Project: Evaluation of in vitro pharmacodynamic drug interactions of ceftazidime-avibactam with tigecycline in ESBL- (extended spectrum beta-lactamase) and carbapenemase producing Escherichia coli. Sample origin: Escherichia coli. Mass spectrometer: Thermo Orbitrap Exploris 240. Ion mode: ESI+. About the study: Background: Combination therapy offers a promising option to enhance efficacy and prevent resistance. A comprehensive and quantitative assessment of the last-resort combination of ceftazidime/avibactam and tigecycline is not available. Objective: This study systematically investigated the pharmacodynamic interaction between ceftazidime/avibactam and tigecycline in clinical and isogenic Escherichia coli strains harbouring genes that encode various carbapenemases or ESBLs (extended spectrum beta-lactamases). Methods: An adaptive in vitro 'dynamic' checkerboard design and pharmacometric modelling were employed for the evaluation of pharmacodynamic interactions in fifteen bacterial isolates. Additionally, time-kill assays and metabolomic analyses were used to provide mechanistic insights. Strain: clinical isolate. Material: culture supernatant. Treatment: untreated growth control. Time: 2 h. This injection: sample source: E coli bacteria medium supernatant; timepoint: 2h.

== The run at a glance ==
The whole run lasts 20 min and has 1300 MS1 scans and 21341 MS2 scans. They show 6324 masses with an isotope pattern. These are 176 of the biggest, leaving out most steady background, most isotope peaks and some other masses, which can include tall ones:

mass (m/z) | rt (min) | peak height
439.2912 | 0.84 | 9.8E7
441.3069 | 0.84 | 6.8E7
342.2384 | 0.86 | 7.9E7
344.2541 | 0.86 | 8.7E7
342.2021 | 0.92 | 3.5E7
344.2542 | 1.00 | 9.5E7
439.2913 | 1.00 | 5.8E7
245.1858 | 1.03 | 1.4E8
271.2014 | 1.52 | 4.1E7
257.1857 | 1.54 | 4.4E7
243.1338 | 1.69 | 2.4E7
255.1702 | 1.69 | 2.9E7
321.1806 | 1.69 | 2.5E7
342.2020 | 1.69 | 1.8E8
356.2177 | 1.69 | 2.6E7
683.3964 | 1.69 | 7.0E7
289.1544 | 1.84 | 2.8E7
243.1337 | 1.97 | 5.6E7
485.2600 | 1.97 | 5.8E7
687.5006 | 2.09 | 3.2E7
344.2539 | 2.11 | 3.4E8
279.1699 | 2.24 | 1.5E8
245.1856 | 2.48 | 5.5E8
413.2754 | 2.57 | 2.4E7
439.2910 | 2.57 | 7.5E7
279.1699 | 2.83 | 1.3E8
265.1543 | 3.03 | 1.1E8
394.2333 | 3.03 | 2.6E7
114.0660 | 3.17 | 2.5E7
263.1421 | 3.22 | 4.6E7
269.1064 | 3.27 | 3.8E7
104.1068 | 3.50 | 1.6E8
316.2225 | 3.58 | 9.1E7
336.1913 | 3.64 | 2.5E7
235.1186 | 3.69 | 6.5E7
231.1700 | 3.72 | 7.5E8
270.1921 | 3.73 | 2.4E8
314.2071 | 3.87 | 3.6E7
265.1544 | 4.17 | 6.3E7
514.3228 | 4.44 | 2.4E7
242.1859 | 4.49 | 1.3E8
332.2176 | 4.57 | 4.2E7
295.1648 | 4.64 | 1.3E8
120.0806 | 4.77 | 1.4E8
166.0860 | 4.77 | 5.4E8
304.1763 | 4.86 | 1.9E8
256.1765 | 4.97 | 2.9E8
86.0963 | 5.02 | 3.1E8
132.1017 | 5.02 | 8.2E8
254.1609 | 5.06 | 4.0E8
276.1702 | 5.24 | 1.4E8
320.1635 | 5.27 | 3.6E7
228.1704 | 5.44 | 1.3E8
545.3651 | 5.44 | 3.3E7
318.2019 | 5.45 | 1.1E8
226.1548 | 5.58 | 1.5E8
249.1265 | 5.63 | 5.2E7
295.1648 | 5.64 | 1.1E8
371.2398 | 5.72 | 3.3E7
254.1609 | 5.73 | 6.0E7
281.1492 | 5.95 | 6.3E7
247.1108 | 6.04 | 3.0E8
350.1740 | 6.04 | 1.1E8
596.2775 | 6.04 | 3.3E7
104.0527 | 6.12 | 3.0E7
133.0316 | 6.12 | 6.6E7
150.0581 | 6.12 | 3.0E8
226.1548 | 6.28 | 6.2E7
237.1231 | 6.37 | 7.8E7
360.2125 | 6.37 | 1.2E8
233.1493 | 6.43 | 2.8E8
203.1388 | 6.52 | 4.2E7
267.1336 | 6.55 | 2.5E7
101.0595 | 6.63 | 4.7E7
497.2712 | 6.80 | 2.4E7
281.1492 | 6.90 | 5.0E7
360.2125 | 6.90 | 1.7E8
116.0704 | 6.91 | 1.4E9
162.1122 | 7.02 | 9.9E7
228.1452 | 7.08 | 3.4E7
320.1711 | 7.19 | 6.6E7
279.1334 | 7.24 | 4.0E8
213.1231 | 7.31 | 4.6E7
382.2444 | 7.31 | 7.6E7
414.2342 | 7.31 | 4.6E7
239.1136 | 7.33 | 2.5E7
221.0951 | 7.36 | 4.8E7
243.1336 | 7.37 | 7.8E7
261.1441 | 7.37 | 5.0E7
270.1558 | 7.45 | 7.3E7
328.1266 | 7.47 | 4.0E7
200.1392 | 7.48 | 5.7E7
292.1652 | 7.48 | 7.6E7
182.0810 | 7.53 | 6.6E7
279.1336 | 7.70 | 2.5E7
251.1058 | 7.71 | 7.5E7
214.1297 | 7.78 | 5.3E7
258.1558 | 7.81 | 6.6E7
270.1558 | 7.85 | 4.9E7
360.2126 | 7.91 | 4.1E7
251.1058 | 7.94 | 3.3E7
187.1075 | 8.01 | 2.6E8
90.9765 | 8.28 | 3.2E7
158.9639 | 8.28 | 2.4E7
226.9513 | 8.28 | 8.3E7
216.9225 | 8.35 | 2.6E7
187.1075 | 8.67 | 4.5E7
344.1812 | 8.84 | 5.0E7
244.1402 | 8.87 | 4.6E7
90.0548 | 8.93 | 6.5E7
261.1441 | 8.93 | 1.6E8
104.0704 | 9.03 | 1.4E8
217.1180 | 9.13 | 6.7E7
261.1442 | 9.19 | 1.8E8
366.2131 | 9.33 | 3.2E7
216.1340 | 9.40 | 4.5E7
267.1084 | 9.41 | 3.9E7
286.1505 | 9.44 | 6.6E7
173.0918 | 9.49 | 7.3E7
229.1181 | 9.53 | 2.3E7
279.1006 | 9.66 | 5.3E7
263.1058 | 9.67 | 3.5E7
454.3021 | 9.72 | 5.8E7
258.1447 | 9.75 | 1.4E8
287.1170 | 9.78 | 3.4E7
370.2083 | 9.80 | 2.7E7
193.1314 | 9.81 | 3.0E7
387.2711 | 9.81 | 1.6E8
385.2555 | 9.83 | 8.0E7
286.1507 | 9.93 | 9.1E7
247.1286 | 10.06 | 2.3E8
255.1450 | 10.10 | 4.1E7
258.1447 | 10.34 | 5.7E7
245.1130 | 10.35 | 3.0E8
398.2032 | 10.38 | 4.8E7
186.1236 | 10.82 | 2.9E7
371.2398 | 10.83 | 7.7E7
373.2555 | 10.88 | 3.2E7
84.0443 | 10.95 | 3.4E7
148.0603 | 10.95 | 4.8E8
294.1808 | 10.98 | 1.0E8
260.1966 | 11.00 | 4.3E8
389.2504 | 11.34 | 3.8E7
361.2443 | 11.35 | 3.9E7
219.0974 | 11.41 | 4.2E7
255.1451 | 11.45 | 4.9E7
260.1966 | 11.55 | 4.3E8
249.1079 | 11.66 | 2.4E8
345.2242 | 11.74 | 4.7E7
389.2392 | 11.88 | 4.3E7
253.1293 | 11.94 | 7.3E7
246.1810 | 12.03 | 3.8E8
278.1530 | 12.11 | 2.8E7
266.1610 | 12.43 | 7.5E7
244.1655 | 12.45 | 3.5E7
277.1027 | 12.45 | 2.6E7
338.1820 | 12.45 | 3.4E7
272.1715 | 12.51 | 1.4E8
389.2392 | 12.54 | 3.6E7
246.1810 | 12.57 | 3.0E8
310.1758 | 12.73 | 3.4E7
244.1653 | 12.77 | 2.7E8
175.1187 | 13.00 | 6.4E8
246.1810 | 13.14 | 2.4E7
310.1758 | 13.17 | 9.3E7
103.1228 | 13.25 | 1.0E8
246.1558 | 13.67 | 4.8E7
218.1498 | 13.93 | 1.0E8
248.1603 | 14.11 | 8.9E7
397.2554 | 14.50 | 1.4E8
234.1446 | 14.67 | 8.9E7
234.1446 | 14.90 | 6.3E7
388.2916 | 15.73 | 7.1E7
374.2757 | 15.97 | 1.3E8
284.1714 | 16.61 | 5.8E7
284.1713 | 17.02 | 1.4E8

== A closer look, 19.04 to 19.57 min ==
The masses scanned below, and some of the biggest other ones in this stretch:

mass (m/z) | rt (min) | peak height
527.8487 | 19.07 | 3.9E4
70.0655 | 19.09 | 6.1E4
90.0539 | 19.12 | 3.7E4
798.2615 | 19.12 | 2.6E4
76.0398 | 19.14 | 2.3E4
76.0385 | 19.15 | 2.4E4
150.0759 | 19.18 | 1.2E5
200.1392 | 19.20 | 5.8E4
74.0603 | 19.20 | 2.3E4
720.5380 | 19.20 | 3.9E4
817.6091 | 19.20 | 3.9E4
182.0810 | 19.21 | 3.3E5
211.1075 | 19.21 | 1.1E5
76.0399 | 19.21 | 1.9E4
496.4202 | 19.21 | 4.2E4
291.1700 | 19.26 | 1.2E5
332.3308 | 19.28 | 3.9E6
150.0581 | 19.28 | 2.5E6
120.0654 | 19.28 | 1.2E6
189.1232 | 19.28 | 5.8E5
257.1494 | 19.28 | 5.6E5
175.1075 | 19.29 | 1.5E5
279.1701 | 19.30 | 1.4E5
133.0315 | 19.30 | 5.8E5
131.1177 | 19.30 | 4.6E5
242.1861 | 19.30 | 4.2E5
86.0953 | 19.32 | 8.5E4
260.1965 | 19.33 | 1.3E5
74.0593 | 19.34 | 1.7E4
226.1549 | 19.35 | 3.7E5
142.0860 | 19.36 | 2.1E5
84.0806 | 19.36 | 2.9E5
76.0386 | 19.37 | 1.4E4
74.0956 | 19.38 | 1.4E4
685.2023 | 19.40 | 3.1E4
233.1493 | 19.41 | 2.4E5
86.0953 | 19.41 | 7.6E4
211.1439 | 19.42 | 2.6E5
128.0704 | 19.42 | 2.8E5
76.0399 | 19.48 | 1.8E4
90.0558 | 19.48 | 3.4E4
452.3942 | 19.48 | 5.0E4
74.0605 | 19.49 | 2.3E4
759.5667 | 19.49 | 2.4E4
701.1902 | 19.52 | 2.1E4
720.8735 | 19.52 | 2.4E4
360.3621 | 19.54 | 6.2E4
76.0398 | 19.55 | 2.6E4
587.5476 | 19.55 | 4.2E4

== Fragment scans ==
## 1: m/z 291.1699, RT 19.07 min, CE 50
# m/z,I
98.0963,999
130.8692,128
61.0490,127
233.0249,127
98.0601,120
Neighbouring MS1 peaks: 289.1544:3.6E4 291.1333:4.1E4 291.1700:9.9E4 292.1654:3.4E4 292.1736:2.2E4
Likely formula C16H22N2O3 ([M+H]+, ion C16H23N2O3+). (p = 0.83).
Ranked candidates for C16H22N2O3 [M+H]+: ethyl piperidinoacetylaminobenzoate, CCOC(=O)c1ccc(NC(=O)CN2CCCCC2)cc1 (0.43) | not listed (0.57)
Peak assignments: m/z 98.0601 C5H8NO+ | m/z 98.0963 C6H12N+

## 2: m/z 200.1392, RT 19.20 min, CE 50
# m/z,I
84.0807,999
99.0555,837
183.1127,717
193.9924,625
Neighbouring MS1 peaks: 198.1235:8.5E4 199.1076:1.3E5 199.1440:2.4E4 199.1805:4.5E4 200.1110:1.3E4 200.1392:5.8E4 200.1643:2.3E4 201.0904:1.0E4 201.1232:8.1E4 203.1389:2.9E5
Composition C9H18N3O2+; not identified further. (p = 0.98).
Ranked candidates for C9H17N3O2 [M+H]+: 3-(4-aminobutyl)-6-methylpiperazine-2,5-dione, CC1NC(=O)C(CCCCN)NC1=O (0.07) | CC1NC(=O)NC1CCCCC(N)=O (in silico) (0.03) | not listed (0.90)
Peak assignments: m/z 84.0807 C5H10N+ | m/z 99.0555 C4H7N2O+ | m/z 183.1127 C9H15N2O2+ (NH3 lost)

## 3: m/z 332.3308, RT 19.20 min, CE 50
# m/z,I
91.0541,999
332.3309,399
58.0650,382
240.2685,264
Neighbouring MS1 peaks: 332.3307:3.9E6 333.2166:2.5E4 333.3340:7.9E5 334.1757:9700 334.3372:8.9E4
[M]+ of C23H42N: Benzyl-dimethyl-tetradecylammonium, CCCCCCCCCCCCCC[N+](C)(C)Cc1ccccc1, or an isomer much like it. (p = 0.97). Likely class: Benzene and substituted derivatives.
Peak assignments: m/z 58.0650 C3H8N+ | m/z 91.0541 C7H7+ | m/z 240.2685 C16H34N+ (C7H8 lost) | m/z 332.3309 precursor

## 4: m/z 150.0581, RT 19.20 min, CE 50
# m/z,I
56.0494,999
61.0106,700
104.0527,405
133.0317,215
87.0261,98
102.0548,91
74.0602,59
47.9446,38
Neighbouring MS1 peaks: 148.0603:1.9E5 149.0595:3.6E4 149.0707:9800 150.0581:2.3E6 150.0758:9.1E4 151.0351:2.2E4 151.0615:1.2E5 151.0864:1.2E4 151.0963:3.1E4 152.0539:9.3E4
[M+H]+ of Methionine (C5H11NO2S); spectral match. CSCCC(N)C(=O)O Regioisomers cannot be ruled out by MS2.
Peak assignments: m/z 56.0494 C3H6N+ (C2H6O2S lost) | m/z 61.0106 C2H5S+ (C3H7NO2 lost) | m/z 74.0602 C3H8NO+ (C2H4OS lost) | m/z 87.0261 C4H7S+ (CH5NO2 lost) | m/z 102.0548 C4H8NO2+ (CH4S lost) | m/z 104.0527 C4H10NS+ (CH2O2 lost) | m/z 133.0317 C5H9O2S+ (NH3 lost)

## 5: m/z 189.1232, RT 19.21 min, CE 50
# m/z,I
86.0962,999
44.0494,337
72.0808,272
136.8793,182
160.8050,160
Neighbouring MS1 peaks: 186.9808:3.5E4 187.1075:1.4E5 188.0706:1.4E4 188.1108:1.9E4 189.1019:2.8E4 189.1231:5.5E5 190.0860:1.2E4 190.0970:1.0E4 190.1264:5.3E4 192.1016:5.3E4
Likely formula C8H16N2O3 ([M+H]+, ion C8H17N2O3+). (p = 0.92). Likely class: Carboxylic acids and derivatives.
Ranked candidates for C8H16N2O3 [M+H]+: Gly-Ile, CCC(C)C(NC(=O)CN)C(=O)O (0.29) | not listed (0.71)
Peak assignments: m/z 44.0494 C2H6N+ | m/z 72.0808 C4H10N+ | m/z 86.0962 C5H12N+

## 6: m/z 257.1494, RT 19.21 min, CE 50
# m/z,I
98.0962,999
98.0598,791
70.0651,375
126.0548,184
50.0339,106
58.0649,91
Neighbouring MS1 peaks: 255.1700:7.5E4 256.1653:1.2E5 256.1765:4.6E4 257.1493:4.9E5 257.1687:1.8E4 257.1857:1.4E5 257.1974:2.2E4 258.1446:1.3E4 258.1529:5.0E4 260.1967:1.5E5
Likely formula C12H20N2O4 ([M+H]+, ion C12H21N2O4+). (p = 0.75). Likely class: Carboxylic acids and derivatives.
Ranked candidates for C12H20N2O4 [M+H]+: CCC(C)C(NC(=O)CN1CCCC1=O)C(=O)O (0.10) | CC(C)CC(NC(=O)C1CCCN1C=O)C(=O)O (in silico) (0.06) | CCC(C)C(NC(=O)C1CCCN1C=O)C(=O)O (in silico) (0.05) | CC(C)CC(NC(=O)CN1CCCC1=O)C(=O)O (0.03) | not listed (0.76)
Peak assignments: m/z 58.0649 C3H8N+ | m/z 70.0651 C4H8N+ | m/z 98.0598 C5H8NO+ | m/z 98.0962 C6H12N+ | m/z 126.0548 C6H8NO2+

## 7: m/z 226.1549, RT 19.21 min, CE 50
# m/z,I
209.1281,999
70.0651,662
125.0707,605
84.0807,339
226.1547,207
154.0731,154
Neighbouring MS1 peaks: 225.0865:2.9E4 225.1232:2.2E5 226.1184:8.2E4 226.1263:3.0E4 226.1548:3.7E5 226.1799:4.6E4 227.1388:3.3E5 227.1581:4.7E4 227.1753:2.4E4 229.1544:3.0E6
Likely formula C11H19N3O2 ([M+H]+, ion C11H20N3O2+). (p = 0.82). Likely class: Carboxylic acids and derivatives.
Peak assignments: m/z 70.0651 C4H8N+ | m/z 84.0807 C5H10N+ | m/z 125.0707 C6H9N2O+ | m/z 154.0731 C7H10N2O2+• | m/z 209.1281 C11H17N2O2+ (NH3 lost) | m/z 226.1547 precursor

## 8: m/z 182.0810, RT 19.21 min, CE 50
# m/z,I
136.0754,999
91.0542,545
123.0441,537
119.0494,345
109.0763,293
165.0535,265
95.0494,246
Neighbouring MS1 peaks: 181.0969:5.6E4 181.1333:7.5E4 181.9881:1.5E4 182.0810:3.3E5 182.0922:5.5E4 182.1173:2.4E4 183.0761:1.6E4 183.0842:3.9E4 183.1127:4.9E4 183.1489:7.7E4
C9H11NO3, seen as [M+H]+. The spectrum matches Tyrosine, NC(Cc1ccc(O)cc1)C(=O)O (MSI level 2).
Peak assignments: m/z 91.0542 C7H7+ (C2H5NO3 lost) | m/z 95.0494 C6H7O+ (C3H5NO2 lost) | m/z 119.0494 C8H7O+ (CH5NO2 lost) | m/z 123.0441 C7H7O2+ (C2H5NO lost) | m/z 136.0754 C8H10NO+ (CH2O2 lost)

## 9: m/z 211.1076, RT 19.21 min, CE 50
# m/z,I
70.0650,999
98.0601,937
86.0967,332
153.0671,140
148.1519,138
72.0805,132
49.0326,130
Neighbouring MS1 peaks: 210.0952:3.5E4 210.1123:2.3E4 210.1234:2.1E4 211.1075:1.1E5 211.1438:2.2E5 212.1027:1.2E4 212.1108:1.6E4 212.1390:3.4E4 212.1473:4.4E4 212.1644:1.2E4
Composition C10H15N2O3+; not identified further. (p = 0.99).
Ranked candidates for C10H14N2O3 [M+H]+: Cyclic-Pro-hyp, O=C1C2CC(O)CN2C(=O)C2CCCN12 (0.11) | not listed (0.89)
Peak assignments: m/z 70.0650 C4H8N+ | m/z 72.0805 C4H10N+ | m/z 86.0967 C5H12N+ | m/z 98.0601 C5H8NO+

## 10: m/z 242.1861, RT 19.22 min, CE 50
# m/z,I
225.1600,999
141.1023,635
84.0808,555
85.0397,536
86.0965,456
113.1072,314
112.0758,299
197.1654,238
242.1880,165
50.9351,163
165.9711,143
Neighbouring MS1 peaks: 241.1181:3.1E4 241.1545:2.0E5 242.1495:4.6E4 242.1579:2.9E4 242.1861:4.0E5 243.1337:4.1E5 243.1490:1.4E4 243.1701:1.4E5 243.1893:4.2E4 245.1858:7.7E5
Likely formula C12H23N3O2 ([M+H]+, ion C12H24N3O2+). (p = 0.74).
Ranked candidates for C12H23N3O2 [M+H]+: 3-(4-aminobutyl)-6-(2-methylpropyl)piperazine-2,5-dione, CC(C)CC1NC(=O)C(CCCCN)NC1=O (0.34) | 3-(4-aminobutyl)-6-[(2S)-butan-2-yl]piperazine-2,5-dione, CCC(C)C1NC(=O)C(CCCCN)NC1=O (in silico) (0.12) | not listed (0.54)
Peak assignments: m/z 84.0808 C5H10N+ | m/z 85.0397 C3H5N2O+ | m/z 86.0965 C5H12N+ | m/z 112.0758 C6H10NO+ | m/z 113.1072 C6H13N2+ | m/z 141.1023 C7H13N2O+ | m/z 197.1654 C11H21N2O+ (CH3NO lost) | m/z 225.1600 C12H21N2O2+ (NH3 lost) | m/z 242.1880 precursor

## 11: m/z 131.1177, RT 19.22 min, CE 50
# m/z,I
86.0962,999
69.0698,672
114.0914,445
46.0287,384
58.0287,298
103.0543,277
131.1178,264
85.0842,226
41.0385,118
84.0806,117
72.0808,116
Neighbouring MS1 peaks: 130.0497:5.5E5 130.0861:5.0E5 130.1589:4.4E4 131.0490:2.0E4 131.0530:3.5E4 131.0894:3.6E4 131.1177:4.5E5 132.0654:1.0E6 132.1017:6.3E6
Likely formula C6H14N2O ([M+H]+, ion C6H15N2O+). (p = 0.97). Likely class: Carboxylic acids and derivatives.
Ranked candidates for C6H14N2O [M+H]+: N-(5-aminopentyl)formamide, NCCCCCNC=O (0.45) | not listed (0.55)
Peak assignments: m/z 41.0385 C3H5+ (C3H10N2O lost) | m/z 46.0287 CH4NO+ (C5H11N lost) | m/z 58.0287 C2H4NO+ (C4H11N lost) | m/z 69.0698 C5H9+ (CH6N2O lost) | m/z 72.0808 C4H10N+ (C2H5NO lost) | m/z 84.0806 C5H10N+ (CH5NO lost) | m/z 86.0962 C5H12N+ (CH3NO lost) | m/z 114.0914 C6H12NO+ (NH3 lost) | m/z 131.1178 precursor

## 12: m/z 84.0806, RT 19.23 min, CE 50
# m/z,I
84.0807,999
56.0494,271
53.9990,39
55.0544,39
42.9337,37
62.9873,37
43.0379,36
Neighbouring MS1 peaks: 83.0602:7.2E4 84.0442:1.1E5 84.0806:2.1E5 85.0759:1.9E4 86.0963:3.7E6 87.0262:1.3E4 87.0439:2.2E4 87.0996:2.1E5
Likely formula C5H9N ([M+H]+, ion C5H10N+). (p = 0.95).
Ranked candidates for C5H9N [M+H]+: Pentanenitrile, CCCCC#N (0.44) | 2-methyl-1-azabicyclo[1.1.1]pentane, CC1C2CN1C2 (0.12) | 2-Methylbutyronitrile, CCC(C)C#N (0.07) | not listed (0.37)
Peak assignments: m/z 55.0544 C4H7+ (CH3N lost) | m/z 56.0494 C3H6N+ (C2H4 lost) | m/z 84.0807 precursor

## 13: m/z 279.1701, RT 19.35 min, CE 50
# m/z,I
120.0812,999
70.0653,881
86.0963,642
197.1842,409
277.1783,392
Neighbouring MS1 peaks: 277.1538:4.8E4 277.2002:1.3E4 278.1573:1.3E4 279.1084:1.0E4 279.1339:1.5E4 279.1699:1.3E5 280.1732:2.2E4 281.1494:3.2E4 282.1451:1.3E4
Likely formula C15H22N2O3 ([M+H]+, ion C15H23N2O3+). (p = 0.90). Likely class: Carboxylic acids and derivatives.
Ranked candidates for C15H22N2O3 [M+H]+: H-Leu-Phe-OH, CC(C)CC(N)C(=O)NC(Cc1ccccc1)C(=O)O (0.26) | H-Ile-Phe, CCC(C)C(N)C(=O)NC(Cc1ccccc1)C(=O)O (0.04) | not listed (0.70)
Peak assignments: m/z 70.0653 C4H8N+ | m/z 86.0963 C5H12N+ | m/z 120.0812 C8H10N+

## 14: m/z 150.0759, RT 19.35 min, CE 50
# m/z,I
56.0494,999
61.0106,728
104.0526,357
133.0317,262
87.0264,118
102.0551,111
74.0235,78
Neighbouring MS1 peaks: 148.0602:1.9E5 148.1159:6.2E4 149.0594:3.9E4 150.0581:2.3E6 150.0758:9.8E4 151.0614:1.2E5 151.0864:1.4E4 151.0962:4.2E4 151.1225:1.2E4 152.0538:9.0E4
Likely formula C5H11NO4 ([M+H]+, ion C5H12NO4+). Much of the strong signal is not assigned to this ion. The spectrum may be mixed.

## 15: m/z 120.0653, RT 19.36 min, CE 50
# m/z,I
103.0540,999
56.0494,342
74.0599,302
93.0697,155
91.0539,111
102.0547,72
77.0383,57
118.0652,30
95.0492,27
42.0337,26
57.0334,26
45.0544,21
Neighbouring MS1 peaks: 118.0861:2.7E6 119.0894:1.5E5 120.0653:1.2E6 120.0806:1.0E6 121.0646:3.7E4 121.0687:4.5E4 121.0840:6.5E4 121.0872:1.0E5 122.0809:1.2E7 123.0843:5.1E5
Composition C4H10NO3+; not identified further.

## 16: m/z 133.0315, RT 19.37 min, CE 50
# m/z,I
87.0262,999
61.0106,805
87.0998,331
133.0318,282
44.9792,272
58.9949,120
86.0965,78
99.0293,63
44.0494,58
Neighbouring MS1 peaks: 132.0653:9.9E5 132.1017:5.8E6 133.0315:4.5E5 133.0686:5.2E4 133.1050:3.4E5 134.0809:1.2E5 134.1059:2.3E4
Likely formula C5H8O2S ([M+H]+, ion C5H9O2S+). (p = 0.72) The spectrum may be mixed.
Ranked candidates for C5H8O2S [M+H]+: 3-methylsulfanyloxolan-2-one, CSC1CCOC1=O (0.19) | not listed (0.81)
Peak assignments: m/z 44.9792 CHS+ (C4H8O2 lost) | m/z 58.9949 C2H3S+ (C3H6O2 lost) | m/z 61.0106 C2H5S+ (C3H4O2 lost) | m/z 87.0262 C4H7S+ (CH2O2 lost) | m/z 133.0318 precursor

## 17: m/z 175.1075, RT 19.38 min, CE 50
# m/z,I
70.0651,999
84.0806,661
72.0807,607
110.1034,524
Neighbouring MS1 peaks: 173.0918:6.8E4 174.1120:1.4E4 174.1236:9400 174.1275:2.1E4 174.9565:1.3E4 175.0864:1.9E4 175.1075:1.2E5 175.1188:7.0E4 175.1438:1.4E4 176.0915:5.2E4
Likely formula C7H14N2O3 ([M+H]+, ion C7H15N2O3+). (p = 0.85). Likely class: Carboxylic acids and derivatives.
Peak assignments: m/z 70.0651 C4H8N+ | m/z 72.0807 C4H10N+ | m/z 84.0806 C5H10N+ (C2H5NO3 lost)

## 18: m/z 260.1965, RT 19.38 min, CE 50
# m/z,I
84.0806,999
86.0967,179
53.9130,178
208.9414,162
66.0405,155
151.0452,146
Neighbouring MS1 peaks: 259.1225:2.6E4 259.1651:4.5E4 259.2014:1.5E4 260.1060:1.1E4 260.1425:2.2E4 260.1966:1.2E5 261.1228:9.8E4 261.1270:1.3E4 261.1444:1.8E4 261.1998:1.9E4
Likely formula C12H25N3O3 ([M+H]+, ion C12H26N3O3+). (p = 0.91). Likely class: Carboxylic acids and derivatives. This scan alone may not settle the call.
Peak assignments: m/z 84.0806 C5H10N+ | m/z 86.0967 C5H12N+

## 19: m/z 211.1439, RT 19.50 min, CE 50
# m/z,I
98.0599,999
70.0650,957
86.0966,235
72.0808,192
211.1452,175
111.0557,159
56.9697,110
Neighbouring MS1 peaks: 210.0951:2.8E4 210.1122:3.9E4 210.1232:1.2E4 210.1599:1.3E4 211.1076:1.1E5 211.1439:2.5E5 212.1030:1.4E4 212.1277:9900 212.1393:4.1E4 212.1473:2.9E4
Composition C11H19N2O2+; not identified further. (p = 1.00). Likely class: Carboxylic acids and derivatives.
Peak assignments: m/z 70.0650 C4H8N+ | m/z 72.0808 C4H10N+ | m/z 86.0966 C5H12N+ | m/z 98.0599 C5H8NO+ | m/z 111.0557 C5H7N2O+ | m/z 211.1452 precursor

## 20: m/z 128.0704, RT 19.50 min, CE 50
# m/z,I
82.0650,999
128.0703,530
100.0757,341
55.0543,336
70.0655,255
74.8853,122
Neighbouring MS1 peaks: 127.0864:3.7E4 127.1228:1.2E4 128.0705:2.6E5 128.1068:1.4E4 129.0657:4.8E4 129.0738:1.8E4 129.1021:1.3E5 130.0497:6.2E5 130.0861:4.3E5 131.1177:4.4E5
Likely formula C6H9NO2 ([M+H]+, ion C6H10NO2+). (p = 0.88).
Peak assignments: m/z 55.0543 C4H7+ (C2H3NO2 lost) | m/z 70.0655 C4H8N+ (C2H2O2 lost) | m/z 82.0650 C5H8N+ (CH2O2 lost) | m/z 100.0757 C5H10NO+ (CO lost) | m/z 128.0703 precursor

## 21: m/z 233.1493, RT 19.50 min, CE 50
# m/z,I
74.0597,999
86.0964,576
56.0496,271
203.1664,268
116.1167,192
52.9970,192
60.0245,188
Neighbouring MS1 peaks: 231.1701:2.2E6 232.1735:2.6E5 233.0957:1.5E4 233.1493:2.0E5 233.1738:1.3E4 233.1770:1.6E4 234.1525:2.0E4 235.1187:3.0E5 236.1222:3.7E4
Likely formula C10H20N2O4 ([M+H]+, ion C10H21N2O4+). (p = 0.95). Likely class: Carboxylic acids and derivatives.
Ranked candidates for C10H20N2O4 [M+H]+: Threonylleucine, CC(C)CC(NC(=O)C(N)C(C)O)C(=O)O (0.11) | Thr-Ile, CCC(C)C(NC(=O)C(N)C(C)O)C(=O)O (0.05) | not listed (0.84)
Peak assignments: m/z 56.0496 C3H6N+ | m/z 74.0597 C3H8NO+ | m/z 86.0964 C5H12N+

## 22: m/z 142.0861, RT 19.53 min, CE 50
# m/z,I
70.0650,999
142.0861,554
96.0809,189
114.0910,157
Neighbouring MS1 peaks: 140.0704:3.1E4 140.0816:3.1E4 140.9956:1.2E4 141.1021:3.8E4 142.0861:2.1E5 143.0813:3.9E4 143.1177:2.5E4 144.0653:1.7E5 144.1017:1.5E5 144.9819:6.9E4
Composition C7H12NO2+; not identified further. (p = 1.00).
Ranked candidates for C7H11NO2 [M+H]+: CC1OC(=O)C2CCCN12 (0.18) | not listed (0.82)
Peak assignments: m/z 70.0650 C4H8N+ (C3H4O2 lost) | m/z 96.0809 C6H10N+ (CH2O2 lost) | m/z 114.0910 C6H12NO+ (CO lost) | m/z 142.0861 precursor

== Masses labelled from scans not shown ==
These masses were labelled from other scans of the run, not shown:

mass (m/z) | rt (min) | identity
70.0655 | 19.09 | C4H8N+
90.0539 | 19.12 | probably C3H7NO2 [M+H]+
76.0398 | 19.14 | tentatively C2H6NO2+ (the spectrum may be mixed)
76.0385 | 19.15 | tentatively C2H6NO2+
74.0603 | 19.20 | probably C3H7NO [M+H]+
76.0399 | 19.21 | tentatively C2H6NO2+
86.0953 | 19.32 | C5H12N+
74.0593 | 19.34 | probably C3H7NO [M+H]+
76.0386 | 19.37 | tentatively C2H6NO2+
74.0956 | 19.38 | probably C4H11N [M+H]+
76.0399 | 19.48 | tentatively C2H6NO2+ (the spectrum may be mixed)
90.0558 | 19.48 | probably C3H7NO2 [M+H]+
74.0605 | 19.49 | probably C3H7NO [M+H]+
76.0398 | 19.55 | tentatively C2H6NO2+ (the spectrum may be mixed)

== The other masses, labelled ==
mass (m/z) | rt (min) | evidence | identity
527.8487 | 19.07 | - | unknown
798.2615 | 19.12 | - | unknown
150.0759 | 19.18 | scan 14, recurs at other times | probably C5H11NO4 [M+H]+ (the spectrum may be mixed) (perhaps background, or a peak's tail)
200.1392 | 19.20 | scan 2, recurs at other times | C9H18N3O2+ (perhaps background, or a peak's tail)
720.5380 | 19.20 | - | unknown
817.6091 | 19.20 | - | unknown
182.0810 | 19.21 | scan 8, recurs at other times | putatively Tyrosine, C9H11NO3 [M+H]+ (perhaps background, or a peak's tail)
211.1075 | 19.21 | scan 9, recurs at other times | C10H15N2O3+ (perhaps background, or a peak's tail)
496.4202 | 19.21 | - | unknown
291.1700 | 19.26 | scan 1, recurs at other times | probably C16H22N2O3 [M+H]+ (perhaps background, or a peak's tail)
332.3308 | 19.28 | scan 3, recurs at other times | Benzyl-dimethyl-tetradecylammonium or an isomer, C23H42N [M]+, usually a lab contaminant (perhaps background, or a peak's tail)
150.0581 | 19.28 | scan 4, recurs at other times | putatively Methionine, C5H11NO2S [M+H]+ (perhaps background, or a peak's tail)
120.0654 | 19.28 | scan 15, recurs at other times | probably C4H10NO3+ (perhaps background, or a peak's tail)
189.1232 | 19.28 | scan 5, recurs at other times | probably C8H16N2O3 [M+H]+ (perhaps background, or a peak's tail)
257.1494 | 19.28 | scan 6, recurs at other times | probably C12H20N2O4 [M+H]+ (perhaps background, or a peak's tail)
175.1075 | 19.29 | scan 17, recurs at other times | probably C7H14N2O3 [M+H]+ (perhaps background, or a peak's tail)
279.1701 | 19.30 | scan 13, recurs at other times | probably C15H22N2O3 [M+H]+ (perhaps background, or a peak's tail)
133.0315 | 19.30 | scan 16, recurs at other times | probably C5H8O2S [M+H]+ (the spectrum may be mixed) (perhaps background, or a peak's tail)
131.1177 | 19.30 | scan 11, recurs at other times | probably C6H14N2O [M+H]+ (perhaps background, or a peak's tail)
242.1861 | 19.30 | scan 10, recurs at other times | probably C12H23N3O2 [M+H]+ (perhaps background, or a peak's tail)
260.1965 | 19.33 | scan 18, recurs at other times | probably C12H25N3O3 [M+H]+ (perhaps background, or a peak's tail)
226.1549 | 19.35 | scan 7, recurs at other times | probably C11H19N3O2 [M+H]+ (perhaps background, or a peak's tail)
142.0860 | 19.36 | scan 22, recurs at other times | C7H12NO2+ (perhaps background, or a peak's tail)
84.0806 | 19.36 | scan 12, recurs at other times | probably C5H9N [M+H]+ (perhaps background, or a peak's tail)
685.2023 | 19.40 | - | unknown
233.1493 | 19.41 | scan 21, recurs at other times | probably C10H20N2O4 [M+H]+ (perhaps background, or a peak's tail)
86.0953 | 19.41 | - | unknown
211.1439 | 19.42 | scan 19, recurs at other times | C11H19N2O2+ (perhaps background, or a peak's tail)
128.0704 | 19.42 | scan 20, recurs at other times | probably C6H9NO2 [M+H]+ (perhaps background, or a peak's tail)
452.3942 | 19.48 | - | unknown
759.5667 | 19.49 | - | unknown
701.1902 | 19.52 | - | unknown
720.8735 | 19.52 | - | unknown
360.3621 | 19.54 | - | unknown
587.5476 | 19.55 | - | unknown